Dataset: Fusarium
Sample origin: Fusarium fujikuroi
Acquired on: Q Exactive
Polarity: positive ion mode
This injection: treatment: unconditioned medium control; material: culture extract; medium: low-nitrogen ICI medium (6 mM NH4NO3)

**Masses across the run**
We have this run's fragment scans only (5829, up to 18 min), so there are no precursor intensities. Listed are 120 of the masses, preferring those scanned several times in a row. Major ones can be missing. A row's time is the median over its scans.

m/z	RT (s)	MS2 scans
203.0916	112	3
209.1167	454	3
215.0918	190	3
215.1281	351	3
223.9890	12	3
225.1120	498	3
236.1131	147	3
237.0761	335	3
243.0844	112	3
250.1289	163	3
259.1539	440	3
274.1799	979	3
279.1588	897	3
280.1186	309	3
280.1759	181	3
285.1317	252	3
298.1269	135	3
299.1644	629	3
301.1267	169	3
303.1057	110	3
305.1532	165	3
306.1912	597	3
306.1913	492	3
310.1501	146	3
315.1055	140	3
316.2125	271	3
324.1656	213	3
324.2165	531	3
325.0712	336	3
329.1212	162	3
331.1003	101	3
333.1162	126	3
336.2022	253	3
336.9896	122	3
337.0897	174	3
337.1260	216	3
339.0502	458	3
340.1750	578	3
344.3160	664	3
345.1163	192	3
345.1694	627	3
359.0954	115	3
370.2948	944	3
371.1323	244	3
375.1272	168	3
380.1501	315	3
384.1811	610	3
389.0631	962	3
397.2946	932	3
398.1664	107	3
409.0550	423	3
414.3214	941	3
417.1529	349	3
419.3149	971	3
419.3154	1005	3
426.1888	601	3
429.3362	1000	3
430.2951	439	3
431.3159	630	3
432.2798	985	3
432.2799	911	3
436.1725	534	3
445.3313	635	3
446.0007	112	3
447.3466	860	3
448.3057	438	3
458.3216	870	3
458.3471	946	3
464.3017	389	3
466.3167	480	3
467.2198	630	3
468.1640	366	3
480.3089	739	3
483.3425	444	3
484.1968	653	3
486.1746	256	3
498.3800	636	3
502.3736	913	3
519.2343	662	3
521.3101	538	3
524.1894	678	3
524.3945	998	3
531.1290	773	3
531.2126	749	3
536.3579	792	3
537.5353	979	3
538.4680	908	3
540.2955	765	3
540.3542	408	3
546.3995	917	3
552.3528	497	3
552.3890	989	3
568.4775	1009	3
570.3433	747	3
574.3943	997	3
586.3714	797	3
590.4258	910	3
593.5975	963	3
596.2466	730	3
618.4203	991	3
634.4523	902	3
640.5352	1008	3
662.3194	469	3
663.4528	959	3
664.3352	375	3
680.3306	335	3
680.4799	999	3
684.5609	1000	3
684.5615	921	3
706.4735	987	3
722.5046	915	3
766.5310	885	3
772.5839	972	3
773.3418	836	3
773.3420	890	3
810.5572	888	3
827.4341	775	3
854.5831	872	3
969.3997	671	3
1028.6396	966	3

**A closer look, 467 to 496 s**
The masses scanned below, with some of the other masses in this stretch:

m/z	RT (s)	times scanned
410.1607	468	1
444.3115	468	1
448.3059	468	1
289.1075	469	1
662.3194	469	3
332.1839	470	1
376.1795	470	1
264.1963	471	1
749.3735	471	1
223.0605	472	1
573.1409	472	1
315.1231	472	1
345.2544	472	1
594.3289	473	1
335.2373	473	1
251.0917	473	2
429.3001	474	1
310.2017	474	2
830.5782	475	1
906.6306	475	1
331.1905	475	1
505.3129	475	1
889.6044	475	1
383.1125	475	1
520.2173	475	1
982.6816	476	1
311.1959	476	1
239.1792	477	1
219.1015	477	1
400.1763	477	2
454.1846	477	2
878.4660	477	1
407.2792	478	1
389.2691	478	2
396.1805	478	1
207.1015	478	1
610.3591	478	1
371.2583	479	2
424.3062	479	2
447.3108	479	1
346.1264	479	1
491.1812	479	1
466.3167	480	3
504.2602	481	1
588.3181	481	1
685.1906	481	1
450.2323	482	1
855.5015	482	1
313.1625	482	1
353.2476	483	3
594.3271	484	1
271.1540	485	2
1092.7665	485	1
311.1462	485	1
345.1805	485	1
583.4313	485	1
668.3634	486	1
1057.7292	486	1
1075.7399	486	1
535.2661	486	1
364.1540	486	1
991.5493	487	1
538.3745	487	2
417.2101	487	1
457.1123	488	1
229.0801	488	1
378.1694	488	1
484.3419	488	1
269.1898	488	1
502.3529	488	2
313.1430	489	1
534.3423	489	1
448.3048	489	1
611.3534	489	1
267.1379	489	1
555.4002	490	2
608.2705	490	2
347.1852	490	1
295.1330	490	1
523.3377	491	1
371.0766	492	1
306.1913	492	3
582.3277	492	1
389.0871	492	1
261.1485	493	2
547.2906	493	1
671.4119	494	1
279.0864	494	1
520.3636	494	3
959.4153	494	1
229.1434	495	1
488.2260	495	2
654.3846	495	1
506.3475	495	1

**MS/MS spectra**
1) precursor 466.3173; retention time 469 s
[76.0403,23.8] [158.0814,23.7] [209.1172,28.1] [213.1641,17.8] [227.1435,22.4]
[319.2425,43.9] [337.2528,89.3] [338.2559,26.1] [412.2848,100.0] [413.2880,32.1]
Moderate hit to glycocholic acid, CC(CCC(=O)NCC(=O)O)C1CCC2C3C(O)CC4CC(O)CCC4(C)C3CC(O)C12C; C26H43NO6 as [M+H]+. The formula is firmer than the structure. Belongs to Steroids and steroid derivatives.
Assigned peaks: 76.0403: C2H6NO2+; 158.0814: C7H12NO3+; 213.1641: C16H21+; 227.1435: C16H19O+; 319.2425: C24H31+; 337.2528: C24H33O+; 412.2848: C26H38NO3+

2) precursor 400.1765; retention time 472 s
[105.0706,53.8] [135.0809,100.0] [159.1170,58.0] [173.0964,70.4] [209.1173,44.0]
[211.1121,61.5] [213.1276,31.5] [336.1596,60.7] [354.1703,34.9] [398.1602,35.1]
Ion formula probably C22H26NO6+. Another ion of the same compound would help confirm this.
Assigned peaks: 105.0706: C8H9+; 135.0809: C9H11O+; 159.1170: C12H15+; 173.0964: C12H13O+; 209.1173: C12H17O3+; 211.1121: C15H15O+; 213.1276: C15H17O+; 336.1596: C21H22NO3+; 354.1703: C21H24NO4+

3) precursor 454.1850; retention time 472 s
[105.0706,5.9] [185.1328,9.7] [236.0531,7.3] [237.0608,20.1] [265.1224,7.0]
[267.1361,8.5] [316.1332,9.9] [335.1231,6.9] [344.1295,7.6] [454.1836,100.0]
Fragments with one fitting formula: 105.0706 C8H9+. Formula candidates: C17H32N3O9S+, score 0.15. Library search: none.

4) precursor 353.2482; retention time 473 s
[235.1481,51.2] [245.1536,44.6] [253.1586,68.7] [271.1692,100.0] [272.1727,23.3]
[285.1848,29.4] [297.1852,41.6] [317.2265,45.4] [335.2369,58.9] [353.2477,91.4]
Ion formula C24H33O2+; adduct and structure open. A better scan would help confirm this.
Assigned peaks: 235.1481: C18H19+; 245.1536: C16H21O2+; 253.1586: C18H21O+; 271.1692: C18H23O2+; 285.1848: C19H25O2+; 297.1852: C20H25O2+; 317.2265: C24H29+; 335.2369: C24H31O+; 353.2477: precursor

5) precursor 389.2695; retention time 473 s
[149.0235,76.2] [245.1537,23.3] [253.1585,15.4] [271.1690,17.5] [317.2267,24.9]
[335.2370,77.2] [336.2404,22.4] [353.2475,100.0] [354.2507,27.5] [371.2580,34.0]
Ion formula C24H37O4+; adduct and structure open. Class: Steroids and steroid derivatives.
Assigned peaks: 149.0235: C8H5O3+; 245.1537: C16H21O2+; 271.1690: C18H23O2+; 317.2267: C24H29+; 335.2370: C24H31O+; 353.2475: C24H33O2+; 371.2580: C24H35O3+

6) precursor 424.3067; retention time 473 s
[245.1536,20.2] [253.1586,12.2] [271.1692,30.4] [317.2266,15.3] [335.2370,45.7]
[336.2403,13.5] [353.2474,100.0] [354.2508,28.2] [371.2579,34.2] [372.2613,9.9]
[M+NH4]+ of C24H38O5; best candidate, uncertain: 7-Ketodeoxycholic acid, CC(CCC(=O)O)C1CCC2C3C(=O)CC4CC(O)CCC4(C)C3CC(O)C12C. Class: Steroids and steroid derivatives.
Ranked candidates for C24H38O5 [M+NH4]+: 7-Ketodeoxycholic acid, CC(CCC(=O)O)C1CCC2C3C(=O)CC4CC(O)CCC4(C)C3CC(O)C12C (66%); not listed (34%)
Assigned peaks: 335.2370: C24H31O+; 353.2474: C24H33O2+; 371.2579: C24H35O3+

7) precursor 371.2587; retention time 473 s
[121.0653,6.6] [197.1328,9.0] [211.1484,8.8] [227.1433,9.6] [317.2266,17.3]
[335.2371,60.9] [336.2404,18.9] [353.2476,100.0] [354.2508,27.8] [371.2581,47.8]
Appears at about the same time as scan 6, and together they fit one molecule, C24H38O5, as [M+NH4]+ there and [M+H-2H2O]+ here. So this ion is probably C24H35O3+.
Assigned peaks: 197.1328: C15H17+; 211.1484: C16H19+; 227.1433: C16H19O+; 317.2266: C24H29+; 335.2371: C24H31O+; 353.2476: C24H33O2+; 371.2581: precursor

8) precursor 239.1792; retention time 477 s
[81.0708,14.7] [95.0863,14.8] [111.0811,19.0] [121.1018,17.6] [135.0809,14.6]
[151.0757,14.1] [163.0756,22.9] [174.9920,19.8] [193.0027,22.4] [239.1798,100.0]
Ion formula C18H23+; adduct and structure open. May be an in-source fragment.

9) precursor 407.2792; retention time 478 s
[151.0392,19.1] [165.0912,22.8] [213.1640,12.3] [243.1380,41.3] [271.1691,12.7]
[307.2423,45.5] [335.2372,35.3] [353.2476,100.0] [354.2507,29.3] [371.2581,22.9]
Elutes with scan 6, and the two masses fit one molecule, C24H38O5, as [M+NH4]+ there and [M+H]+ here. Going by this scan only: C24H38O5, [M+H]+: 3-alpha-7-beta-12-keto or an isomer (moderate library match). CC(CCC(=O)O)C1CCC2C3C(O)CC4CC(O)CCC4(C)C3CC(=O)C12C.
Assigned peaks: 213.1640: C16H21+; 307.2423: C23H31+; 335.2372: C24H31O+; 353.2476: C24H33O2+; 371.2581: C24H35O3+

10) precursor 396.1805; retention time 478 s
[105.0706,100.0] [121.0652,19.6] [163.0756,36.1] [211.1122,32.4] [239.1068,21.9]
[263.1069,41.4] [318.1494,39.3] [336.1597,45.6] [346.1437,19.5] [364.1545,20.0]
Ion formula C23H26NO5+; adduct and structure open.
Assigned peaks: 105.0706: C8H9+; 121.0652: C8H9O+; 163.0756: C10H11O2+; 211.1122: C15H15O+; 239.1068: C16H15O2+; 263.1069: C18H15O2+; 318.1494: C21H20NO2+; 336.1597: C21H22NO3+; 346.1437: C22H20NO3+; 364.1545: C22H22NO4+

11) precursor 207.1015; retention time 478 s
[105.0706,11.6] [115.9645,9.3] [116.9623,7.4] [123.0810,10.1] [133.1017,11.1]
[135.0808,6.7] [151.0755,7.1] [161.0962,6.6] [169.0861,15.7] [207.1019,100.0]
Formula only (level 4): ion C12H15O3+; adduct uncertain.
Assigned peaks: 105.0706: C8H9+; 123.0810: C8H11O+; 133.1017: C10H13+; 135.0808: C9H11O+; 151.0755: C9H11O2+; 161.0962: C11H13O+; 169.0861: C9H13O3+; 207.1019: precursor

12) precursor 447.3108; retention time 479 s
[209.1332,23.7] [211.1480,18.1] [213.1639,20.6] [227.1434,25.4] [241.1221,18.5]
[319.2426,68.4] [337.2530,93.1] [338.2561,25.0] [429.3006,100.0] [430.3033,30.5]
Ion formula C27H43O5+; adduct and structure open. Class: Steroids and steroid derivatives.
Assigned peaks: 209.1332: C16H17+; 211.1480: C16H19+; 213.1639: C16H21+; 227.1434: C16H19O+; 241.1221: C16H17O2+; 319.2426: C24H31+; 337.2530: C24H33O+; 429.3006: C27H41O4+

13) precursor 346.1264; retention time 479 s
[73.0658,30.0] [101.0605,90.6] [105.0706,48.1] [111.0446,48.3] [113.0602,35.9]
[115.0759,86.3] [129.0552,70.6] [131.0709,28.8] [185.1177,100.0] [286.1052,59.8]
Ion formula C16H21NNaO6+; adduct and structure open. Another ion of the same compound would help confirm this.
Assigned peaks: 73.0658: C4H9O+; 101.0605: C5H9O2+; 105.0706: C8H9+; 111.0446: C6H7O2+; 113.0602: C6H9O2+; 115.0759: C6H11O2+; 129.0552: C6H9O3+; 131.0709: C6H11O3+; 185.1177: C10H17O3+; 286.1052: C14H17NNaO4+

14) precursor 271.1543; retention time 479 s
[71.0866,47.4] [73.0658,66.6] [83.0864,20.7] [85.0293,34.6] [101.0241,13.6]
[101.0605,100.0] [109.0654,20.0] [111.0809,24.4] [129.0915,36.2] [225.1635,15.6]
Ion formula probably C14H23O5+.
Assigned peaks: 71.0866: C5H11+; 73.0658: C4H9O+; 83.0864: C6H11+; 85.0293: C4H5O2+; 101.0241: C4H5O3+; 101.0605: C5H9O2+; 109.0654: C7H9O+; 111.0809: C7H11O+; 129.0915: C7H13O2+

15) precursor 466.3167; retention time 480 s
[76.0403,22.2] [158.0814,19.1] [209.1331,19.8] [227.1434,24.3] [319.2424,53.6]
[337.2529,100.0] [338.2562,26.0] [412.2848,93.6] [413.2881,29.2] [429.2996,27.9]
[M+H]+ of C26H43NO6. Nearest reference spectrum glycocholic acid, CC(CCC(=O)NCC(=O)O)C1CCC2C3C(O)CC4CC(O)CCC4(C)C3CC(O)C12C; the fit is partial, so an isomer is as likely.
Assigned peaks: 76.0403: C2H6NO2+; 158.0814: C7H12NO3+; 209.1331: C16H17+; 227.1434: C16H19O+; 319.2424: C24H31+; 337.2529: C24H33O+; 412.2848: C26H38NO3+

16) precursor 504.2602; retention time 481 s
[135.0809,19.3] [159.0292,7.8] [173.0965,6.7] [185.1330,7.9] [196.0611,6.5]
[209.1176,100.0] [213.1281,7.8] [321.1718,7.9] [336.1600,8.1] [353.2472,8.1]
Ion formula probably C27H38NO8+. The call may need more than this one scan.
Assigned peaks: 135.0809: C9H11O+; 159.0292: C6H7O5+; 173.0965: C12H13O+; 185.1330: C14H17+; 196.0611: C9H10NO4+; 209.1176: C12H17O3+; 213.1281: C15H17O+; 321.1718: C18H25O5+; 353.2472: C24H33O2+

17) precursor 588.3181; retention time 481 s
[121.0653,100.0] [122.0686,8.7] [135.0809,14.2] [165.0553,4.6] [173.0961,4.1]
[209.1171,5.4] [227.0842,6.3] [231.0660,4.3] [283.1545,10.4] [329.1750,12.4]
Fragments with one fitting formula: 135.0809 C9H11O+, 121.0653 C8H9O+. No formula scored well. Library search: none.

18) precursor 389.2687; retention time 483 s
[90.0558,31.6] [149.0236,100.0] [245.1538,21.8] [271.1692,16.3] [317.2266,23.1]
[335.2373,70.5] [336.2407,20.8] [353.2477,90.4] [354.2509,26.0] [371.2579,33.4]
Elutes with scan 6, and the two masses fit one molecule, C24H38O5, as [M+NH4]+ there and [M+H-H2O]+ here. So this ion is probably C24H37O4+.
Ranked candidates: 9(11),(5beta)-Cholenic acid-3alpha-ol-12-one, CC(CCC(=O)O)C1CCC2C3CCC4CC(O)CCC4(C)C3=CC(=O)C12C as [M+H]+ (12%); 3-alpha-7-beta-12-keto, CC(CCC(=O)O)C1CCC2C3C(O)CC4CC(O)CCC4(C)C3CC(=O)C12C as [M+H-H2O]+ (8%); 3alpha-Hydroxy-15-oxo-5beta-chol-8-en-24-oic Acid, CC(CCC(=O)O)C1CC(=O)C2C3=C(CCC21C)C1(C)CCC(O)CC1CC3 as [M+H]+ (4%); not listed (76%)
Assigned peaks: 149.0236: C8H5O3+; 245.1538: C16H21O2+; 271.1692: C18H23O2+; 317.2266: C24H29+; 335.2373: C24H31O+; 353.2477: C24H33O2+; 371.2579: C24H35O3+

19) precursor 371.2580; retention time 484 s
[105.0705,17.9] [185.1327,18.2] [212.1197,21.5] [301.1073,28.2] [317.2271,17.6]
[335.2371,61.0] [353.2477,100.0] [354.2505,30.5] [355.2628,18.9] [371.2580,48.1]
Elutes with scan 6, and the two masses fit one molecule, C24H38O5, as [M+NH4]+ there and [M+H-2H2O]+ here. That would make the ion C24H35O3+.
Assigned peaks: 105.0705: C8H9+; 185.1327: C14H17+; 212.1197: C15H16O+•; 317.2271: C24H29+; 335.2371: C24H31O+; 353.2477: C24H33O2+; 371.2580: precursor

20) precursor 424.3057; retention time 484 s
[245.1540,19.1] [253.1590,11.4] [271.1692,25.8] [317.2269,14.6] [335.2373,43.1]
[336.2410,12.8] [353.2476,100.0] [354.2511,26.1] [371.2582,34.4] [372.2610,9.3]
[M+NH4]+ of C24H38O5; best candidate, uncertain: 7-Ketodeoxycholic acid, CC(CCC(=O)O)C1CCC2C3C(=O)CC4CC(O)CCC4(C)C3CC(O)C12C.
Ranked candidates for C24H38O5 [M+NH4]+: 7-Ketodeoxycholic acid, CC(CCC(=O)O)C1CCC2C3C(=O)CC4CC(O)CCC4(C)C3CC(O)C12C (64%); not listed (36%)
Assigned peaks: 335.2373: C24H31O+; 353.2476: C24H33O2+; 371.2582: C24H35O3+

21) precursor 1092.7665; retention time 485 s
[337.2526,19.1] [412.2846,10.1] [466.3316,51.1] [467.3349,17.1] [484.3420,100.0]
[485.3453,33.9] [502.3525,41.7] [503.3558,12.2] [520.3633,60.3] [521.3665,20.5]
Ion C60H106N3O14+, likely [2M+NH4]+ of C30H51NO7; structure open. Another ion of the same compound would help confirm this.
Assigned peaks: 412.2846: C26H38NO3+; 466.3316: C30H44NO3+

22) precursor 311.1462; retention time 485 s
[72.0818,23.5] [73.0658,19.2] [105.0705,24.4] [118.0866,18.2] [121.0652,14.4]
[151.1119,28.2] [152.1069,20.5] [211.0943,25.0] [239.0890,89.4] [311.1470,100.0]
Fragments with one fitting formula: 121.0652 C8H9O+, 118.0866 C5H12NO2+, 105.0705 C8H9+, 73.0658 C4H9O+, 72.0818 C4H10N+. No formula scored well. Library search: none.

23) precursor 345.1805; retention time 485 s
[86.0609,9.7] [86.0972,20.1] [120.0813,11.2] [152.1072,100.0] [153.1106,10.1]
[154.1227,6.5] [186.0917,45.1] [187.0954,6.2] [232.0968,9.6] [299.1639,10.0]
Ion C19H25N2O4+, likely [M+H]+ of C19H24N2O4; structure open. Class: Carboxylic acids and derivatives.
Assigned peaks: 86.0609: C4H8NO+; 86.0972: C5H12N+; 120.0813: C8H10N+; 152.1072: C9H14NO+; 154.1227: C9H16NO+; 186.0917: C12H12NO+; 232.0968: C13H14NO3+

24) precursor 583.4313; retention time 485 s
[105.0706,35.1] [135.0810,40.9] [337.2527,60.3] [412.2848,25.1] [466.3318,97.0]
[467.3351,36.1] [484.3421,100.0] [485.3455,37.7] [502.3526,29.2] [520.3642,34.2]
Fragments with one fitting formula: 135.0810 C9H11O+, 105.0706 C8H9+. No formula scored well. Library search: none.

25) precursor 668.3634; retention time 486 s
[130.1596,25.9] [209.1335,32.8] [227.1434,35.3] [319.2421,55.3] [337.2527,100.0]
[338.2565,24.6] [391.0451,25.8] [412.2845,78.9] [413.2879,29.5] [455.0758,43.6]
Ion formula probably C34H54NO12+. Class: Steroids and steroid derivatives.
Assigned peaks: 130.1596: C8H20N+; 209.1335: C16H17+; 227.1434: C16H19O+; 319.2421: C24H31+; 337.2527: C24H33O+; 412.2845: C26H38NO3+

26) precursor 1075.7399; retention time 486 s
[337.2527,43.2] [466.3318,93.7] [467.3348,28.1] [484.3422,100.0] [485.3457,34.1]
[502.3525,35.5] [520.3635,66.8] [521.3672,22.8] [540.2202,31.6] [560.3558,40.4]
Elutes with scan 21, and the two masses fit one molecule, C30H51NO7, as [2M+NH4]+ there and [2M+H]+ here. So this ion is probably C60H103N2O14+.
Assigned peaks: 337.2527: C24H33O+; 466.3318: C30H44NO3+; 484.3422: C30H46NO4+; 502.3525: C30H48NO5+

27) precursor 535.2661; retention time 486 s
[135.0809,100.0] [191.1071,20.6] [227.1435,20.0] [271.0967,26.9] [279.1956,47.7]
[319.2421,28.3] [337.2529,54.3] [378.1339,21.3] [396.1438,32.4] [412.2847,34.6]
Fragments with one fitting formula: 135.0809 C9H11O+. Formula candidates: C28H43N2O4S2+, score 0.35. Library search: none.

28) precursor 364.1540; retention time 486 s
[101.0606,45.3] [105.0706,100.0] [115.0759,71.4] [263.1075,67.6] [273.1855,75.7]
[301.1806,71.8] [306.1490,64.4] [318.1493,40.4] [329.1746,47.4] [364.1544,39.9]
Ion formula probably C22H22NO4+. A better scan would help confirm this.
Assigned peaks: 101.0606: C5H9O2+; 105.0706: C8H9+; 115.0759: C6H11O2+; 263.1075: C18H15O2+; 306.1490: C20H20NO2+; 318.1493: C21H20NO2+; 364.1544: precursor

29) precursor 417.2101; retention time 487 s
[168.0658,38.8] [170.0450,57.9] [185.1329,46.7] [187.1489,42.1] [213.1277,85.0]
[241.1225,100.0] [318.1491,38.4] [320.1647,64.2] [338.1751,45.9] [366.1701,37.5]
Likely calcium adduct ion: CaC18H37N2O4S+.

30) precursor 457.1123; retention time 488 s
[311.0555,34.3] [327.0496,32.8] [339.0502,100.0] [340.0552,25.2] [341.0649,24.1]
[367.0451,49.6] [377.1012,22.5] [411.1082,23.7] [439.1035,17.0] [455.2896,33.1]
Ion formula C23H21O10+; adduct and structure open.
Assigned peaks: 311.0555: C17H11O6+; 327.0496: C17H11O7+; 339.0502: C18H11O7+; 367.0451: C19H11O8+; 411.1082: C22H19O8+; 439.1035: C23H19O9+

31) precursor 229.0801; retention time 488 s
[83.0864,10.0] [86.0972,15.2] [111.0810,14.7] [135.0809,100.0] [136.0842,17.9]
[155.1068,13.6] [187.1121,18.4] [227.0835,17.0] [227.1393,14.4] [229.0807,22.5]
No formula scored well. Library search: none.

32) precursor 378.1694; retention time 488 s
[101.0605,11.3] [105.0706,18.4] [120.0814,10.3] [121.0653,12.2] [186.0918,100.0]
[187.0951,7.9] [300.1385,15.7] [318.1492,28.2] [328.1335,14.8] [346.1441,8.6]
Ion formula probably C23H24NO4+. Another ion of the same compound would help confirm this.
Assigned peaks: 101.0605: C5H9O2+; 105.0706: C8H9+; 120.0814: C8H10N+; 121.0653: C8H9O+; 186.0918: C12H12NO+; 300.1385: C21H18NO+; 318.1492: C21H20NO2+; 328.1335: C22H18NO2+; 346.1441: C22H20NO3+

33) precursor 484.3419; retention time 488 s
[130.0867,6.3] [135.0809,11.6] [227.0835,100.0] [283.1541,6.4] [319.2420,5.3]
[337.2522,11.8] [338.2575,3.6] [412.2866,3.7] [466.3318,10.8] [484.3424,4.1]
Neutral losses: H2O to 466.3318. Fragments with one fitting formula: 135.0809 C9H11O+, 130.0867 C6H12NO2+. Formula candidates: C23H51NO7P+, score 0.42. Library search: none.

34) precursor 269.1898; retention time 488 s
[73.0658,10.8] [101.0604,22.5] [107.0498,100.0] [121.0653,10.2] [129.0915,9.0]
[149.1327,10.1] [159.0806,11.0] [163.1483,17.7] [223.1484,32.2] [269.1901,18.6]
Ion formula C19H25O+; adduct and structure open.
Assigned peaks: 73.0658: C4H9O+; 107.0498: C7H7O+; 121.0653: C8H9O+; 149.1327: C11H17+; 159.0806: C11H11O+; 163.1483: C12H19+; 223.1484: C17H19+; 269.1901: precursor

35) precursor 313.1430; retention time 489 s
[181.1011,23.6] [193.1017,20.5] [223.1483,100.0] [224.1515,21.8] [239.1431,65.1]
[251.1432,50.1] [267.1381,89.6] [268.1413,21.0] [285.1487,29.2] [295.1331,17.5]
Ion formula C19H21O4+; adduct and structure open.
Assigned peaks: 181.1011: C14H13+; 193.1017: C15H13+; 223.1483: C17H19+; 239.1431: C17H19O+; 251.1432: C18H19O+; 267.1381: C18H19O2+; 285.1487: C18H21O3+; 295.1331: C19H19O3+

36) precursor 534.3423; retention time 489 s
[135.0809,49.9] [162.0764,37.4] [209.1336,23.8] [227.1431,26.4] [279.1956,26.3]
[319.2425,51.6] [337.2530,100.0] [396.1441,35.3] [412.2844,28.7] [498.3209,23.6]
Ion formula C30H48NO7+; adduct and structure open. Class: Steroids and steroid derivatives.
Assigned peaks: 135.0809: C9H11O+; 162.0764: C6H12NO4+; 209.1336: C16H17+; 227.1431: C16H19O+; 279.1956: C17H27O3+; 337.2530: C24H33O+; 412.2844: C26H38NO3+; 498.3209: C30H44NO5+

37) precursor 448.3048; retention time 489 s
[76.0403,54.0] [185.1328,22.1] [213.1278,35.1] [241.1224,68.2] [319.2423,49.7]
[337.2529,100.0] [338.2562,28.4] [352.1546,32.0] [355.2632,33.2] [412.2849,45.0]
Ion formula C26H42NO5+; adduct and structure open. Class: Steroids and steroid derivatives.
Assigned peaks: 76.0403: C2H6NO2+; 185.1328: C14H17+; 213.1278: C15H17O+; 241.1224: C16H17O2+; 319.2423: C24H31+; 337.2529: C24H33O+; 355.2632: C24H35O2+; 412.2849: C26H38NO3+

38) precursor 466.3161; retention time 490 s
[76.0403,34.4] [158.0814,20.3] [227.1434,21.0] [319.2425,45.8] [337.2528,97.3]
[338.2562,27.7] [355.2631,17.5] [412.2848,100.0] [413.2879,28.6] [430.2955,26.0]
[M+H]+ of C26H43NO6. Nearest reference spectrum glycocholic acid, CC(CCC(=O)NCC(=O)O)C1CCC2C3C(O)CC4CC(O)CCC4(C)C3CC(O)C12C; the fit is partial, so an isomer is as likely. Ambiguous: glycohyocholic acid (CC(CCC(=O)NCC(=O)O)C1CCC2C3C(O)C(O)C4CC(O)CCC4(C)C3CCC12C) fits too.
Assigned peaks: 76.0403: C2H6NO2+; 158.0814: C7H12NO3+; 227.1434: C16H19O+; 319.2425: C24H31+; 337.2528: C24H33O+; 355.2631: C24H35O2+; 412.2848: C26H38NO3+; 430.2955: C26H40NO4+

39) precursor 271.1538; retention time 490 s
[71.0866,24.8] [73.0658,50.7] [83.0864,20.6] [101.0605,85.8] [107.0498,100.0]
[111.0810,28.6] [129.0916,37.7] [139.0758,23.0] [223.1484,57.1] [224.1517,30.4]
Ion formula probably C14H23O5+.
Assigned peaks: 71.0866: C5H11+; 73.0658: C4H9O+; 83.0864: C6H11+; 101.0605: C5H9O2+; 107.0498: C7H7O+; 111.0810: C7H11O+; 129.0916: C7H13O2+; 139.0758: C8H11O2+

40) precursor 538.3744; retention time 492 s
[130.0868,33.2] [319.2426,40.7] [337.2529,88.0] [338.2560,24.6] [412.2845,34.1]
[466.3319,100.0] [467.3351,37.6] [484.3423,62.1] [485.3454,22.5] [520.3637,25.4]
Comes out with scan 21, and the two masses fit one molecule, C30H51NO7, as [2M+NH4]+ there and [M+H]+ here. That would make the ion C30H52NO7+.
Assigned peaks: 130.0868: C6H12NO2+; 412.2845: C23H40O6+•; 466.3319: C30H44NO3+; 484.3423: C30H46NO4+; 520.3637: C30H50NO6+

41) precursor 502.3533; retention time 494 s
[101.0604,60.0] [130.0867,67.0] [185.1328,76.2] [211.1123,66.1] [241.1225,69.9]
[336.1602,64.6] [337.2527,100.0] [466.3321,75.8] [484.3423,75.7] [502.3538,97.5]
Appears at about the same time as scan 21, and together they fit one molecule, C30H51NO7, as [2M+NH4]+ there and [M+H-2H2O]+ here. That would make the ion C30H48NO5+.
Assigned peaks: 101.0604: C5H9O2+; 130.0867: C6H12NO2+; 185.1328: C14H17+; 211.1123: C15H15O+; 241.1225: C16H17O2+; 337.2527: C24H33O+; 466.3321: C30H44NO3+; 484.3423: C30H46NO4+; 502.3538: precursor

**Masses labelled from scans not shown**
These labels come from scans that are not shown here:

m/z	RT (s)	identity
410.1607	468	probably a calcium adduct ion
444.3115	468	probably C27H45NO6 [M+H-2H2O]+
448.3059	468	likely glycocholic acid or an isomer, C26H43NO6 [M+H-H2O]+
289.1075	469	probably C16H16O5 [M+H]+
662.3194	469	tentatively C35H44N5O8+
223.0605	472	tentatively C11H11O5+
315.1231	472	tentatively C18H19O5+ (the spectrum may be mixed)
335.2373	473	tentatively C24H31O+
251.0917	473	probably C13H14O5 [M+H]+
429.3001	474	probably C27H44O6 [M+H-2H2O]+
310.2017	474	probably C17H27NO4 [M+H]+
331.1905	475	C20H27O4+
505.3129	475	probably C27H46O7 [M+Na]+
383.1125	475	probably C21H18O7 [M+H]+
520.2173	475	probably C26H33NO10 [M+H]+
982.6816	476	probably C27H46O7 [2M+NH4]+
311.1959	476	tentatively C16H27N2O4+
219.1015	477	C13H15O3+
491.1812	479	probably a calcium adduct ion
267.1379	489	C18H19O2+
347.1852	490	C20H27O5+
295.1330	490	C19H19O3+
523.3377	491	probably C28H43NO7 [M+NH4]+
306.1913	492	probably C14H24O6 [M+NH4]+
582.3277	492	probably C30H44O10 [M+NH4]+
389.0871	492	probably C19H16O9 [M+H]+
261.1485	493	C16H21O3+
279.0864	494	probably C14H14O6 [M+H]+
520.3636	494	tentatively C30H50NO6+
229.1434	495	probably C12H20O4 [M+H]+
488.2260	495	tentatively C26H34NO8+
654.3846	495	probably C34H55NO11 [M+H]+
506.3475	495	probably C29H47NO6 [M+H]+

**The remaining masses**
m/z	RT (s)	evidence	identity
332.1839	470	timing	probably [M+Na]+ of the molecule that gives 310.2017 (C17H27NO4)
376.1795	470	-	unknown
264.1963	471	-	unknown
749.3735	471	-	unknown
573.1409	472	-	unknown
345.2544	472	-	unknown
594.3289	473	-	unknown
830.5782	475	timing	probably [2M+NH4]+ of the molecule that gives 407.2792 (tentatively 3-alpha-7-beta-12-keto or an isomer)
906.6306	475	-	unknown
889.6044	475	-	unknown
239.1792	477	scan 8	probably C18H23+
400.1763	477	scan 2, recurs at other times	tentatively C22H26NO6+ (perhaps background, or a peak's tail)
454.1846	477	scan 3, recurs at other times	unknown (perhaps background, or a peak's tail)
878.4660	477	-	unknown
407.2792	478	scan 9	tentatively 3-alpha-7-beta-12-keto or an isomer, C24H38O5 [M+H]+
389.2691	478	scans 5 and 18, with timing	probably [M+H-H2O]+ of the molecule that gives 407.2792 (tentatively 3-alpha-7-beta-12-keto or an isomer)
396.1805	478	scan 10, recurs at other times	C23H26NO5+ (perhaps background, or a peak's tail)
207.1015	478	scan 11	C12H15O3+
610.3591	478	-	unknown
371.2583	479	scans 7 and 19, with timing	probably [M+H-2H2O]+ of the molecule that gives 407.2792 (tentatively 3-alpha-7-beta-12-keto or an isomer)
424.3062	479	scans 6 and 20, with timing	tentatively 7-Ketodeoxycholic acid, C24H38O5 [M+NH4]+, though it may just be [M+NH4]+ of the molecule that gives 407.2792 (tentatively 3-alpha-7-beta-12-keto or an isomer)
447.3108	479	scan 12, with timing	probably [M+H-2H2O]+ of the molecule that gives 982.6816 (C27H46O7)
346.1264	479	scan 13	probably C16H21NNaO6+
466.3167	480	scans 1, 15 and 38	tentatively glycocholic acid or an isomer, C26H43NO6 [M+H]+
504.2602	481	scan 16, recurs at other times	tentatively C27H38NO8+ (perhaps background, or a peak's tail)
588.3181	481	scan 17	unknown
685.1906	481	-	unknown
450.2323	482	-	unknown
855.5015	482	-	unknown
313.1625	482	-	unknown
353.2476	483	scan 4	probably C24H33O2+
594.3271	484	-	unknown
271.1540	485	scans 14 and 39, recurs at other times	tentatively C14H23O5+ (perhaps background, or a peak's tail)
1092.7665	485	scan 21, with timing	probably [2M+NH4]+ of the molecule that gives 538.3745 (C30H51NO7)
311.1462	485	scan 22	unknown
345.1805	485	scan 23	probably C19H24N2O4 [M+H]+
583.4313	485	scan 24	unknown
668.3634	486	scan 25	tentatively C34H54NO12+
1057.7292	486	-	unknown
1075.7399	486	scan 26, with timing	probably [2M+H]+ of the molecule that gives 538.3745 (C30H51NO7)
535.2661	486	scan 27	unknown
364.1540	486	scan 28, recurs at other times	tentatively C22H22NO4+ (perhaps background, or a peak's tail)
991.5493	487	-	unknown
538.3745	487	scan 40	probably C30H51NO7 [M+H]+
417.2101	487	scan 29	probably a calcium adduct ion
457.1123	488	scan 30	C23H21O10+
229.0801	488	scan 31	unknown
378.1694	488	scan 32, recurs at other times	tentatively C23H24NO4+ (perhaps background, or a peak's tail)
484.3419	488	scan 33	unknown
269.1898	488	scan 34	C19H25O+
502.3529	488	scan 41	C30H48NO5+
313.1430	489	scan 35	C19H21O4+
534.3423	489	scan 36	C30H48NO7+
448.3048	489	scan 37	C26H42NO5+
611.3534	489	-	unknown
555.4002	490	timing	probably [M+NH4]+ of the molecule that gives 538.3745 (C30H51NO7)
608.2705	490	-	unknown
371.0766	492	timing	probably [M+H-H2O]+ of the molecule that gives 389.0871 (C19H16O9)
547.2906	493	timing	probably [M+H-H2O]+ of the molecule that gives 582.3277 (C30H44O10)
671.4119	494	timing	probably [M+NH4]+ of the molecule that gives 654.3846 (C34H55NO11)
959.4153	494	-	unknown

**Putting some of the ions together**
- At 474 s, 2 masses probably come from one molecule, C17H27NO4: 310.2017 [M+H]+ and 332.1839 [M+Na]+.
- At 476 s, 2 masses probably come from one molecule, C27H46O7: 982.6816 [2M+NH4]+ and 447.3108 [M+H-2H2O]+.
- At 478 s, 4 masses probably come from one molecule, tentatively 3-alpha-7-beta-12-keto or an isomer (C24H38O5): 407.2792 [M+H]+, 389.2691 [M+H-H2O]+, 371.2583 [M+H-2H2O]+ and 830.5782 [2M+NH4]+.
- At 487 s, 4 masses probably come from one molecule, C30H51NO7: 538.3745 [M+H]+, 555.4002 [M+NH4]+, 1075.7399 [2M+H]+ and 1092.7665 [2M+NH4]+.
- At 492 s, 2 masses probably come from one molecule, C30H44O10: 582.3277 [M+NH4]+ and 547.2906 [M+H-H2O]+.
- At 492 s, 2 masses probably come from one molecule, C19H16O9: 389.0871 [M+H]+ and 371.0766 [M+H-H2O]+.
- At 495 s, 2 masses probably come from one molecule, C34H55NO11: 654.3846 [M+H]+ and 671.4119 [M+NH4]+.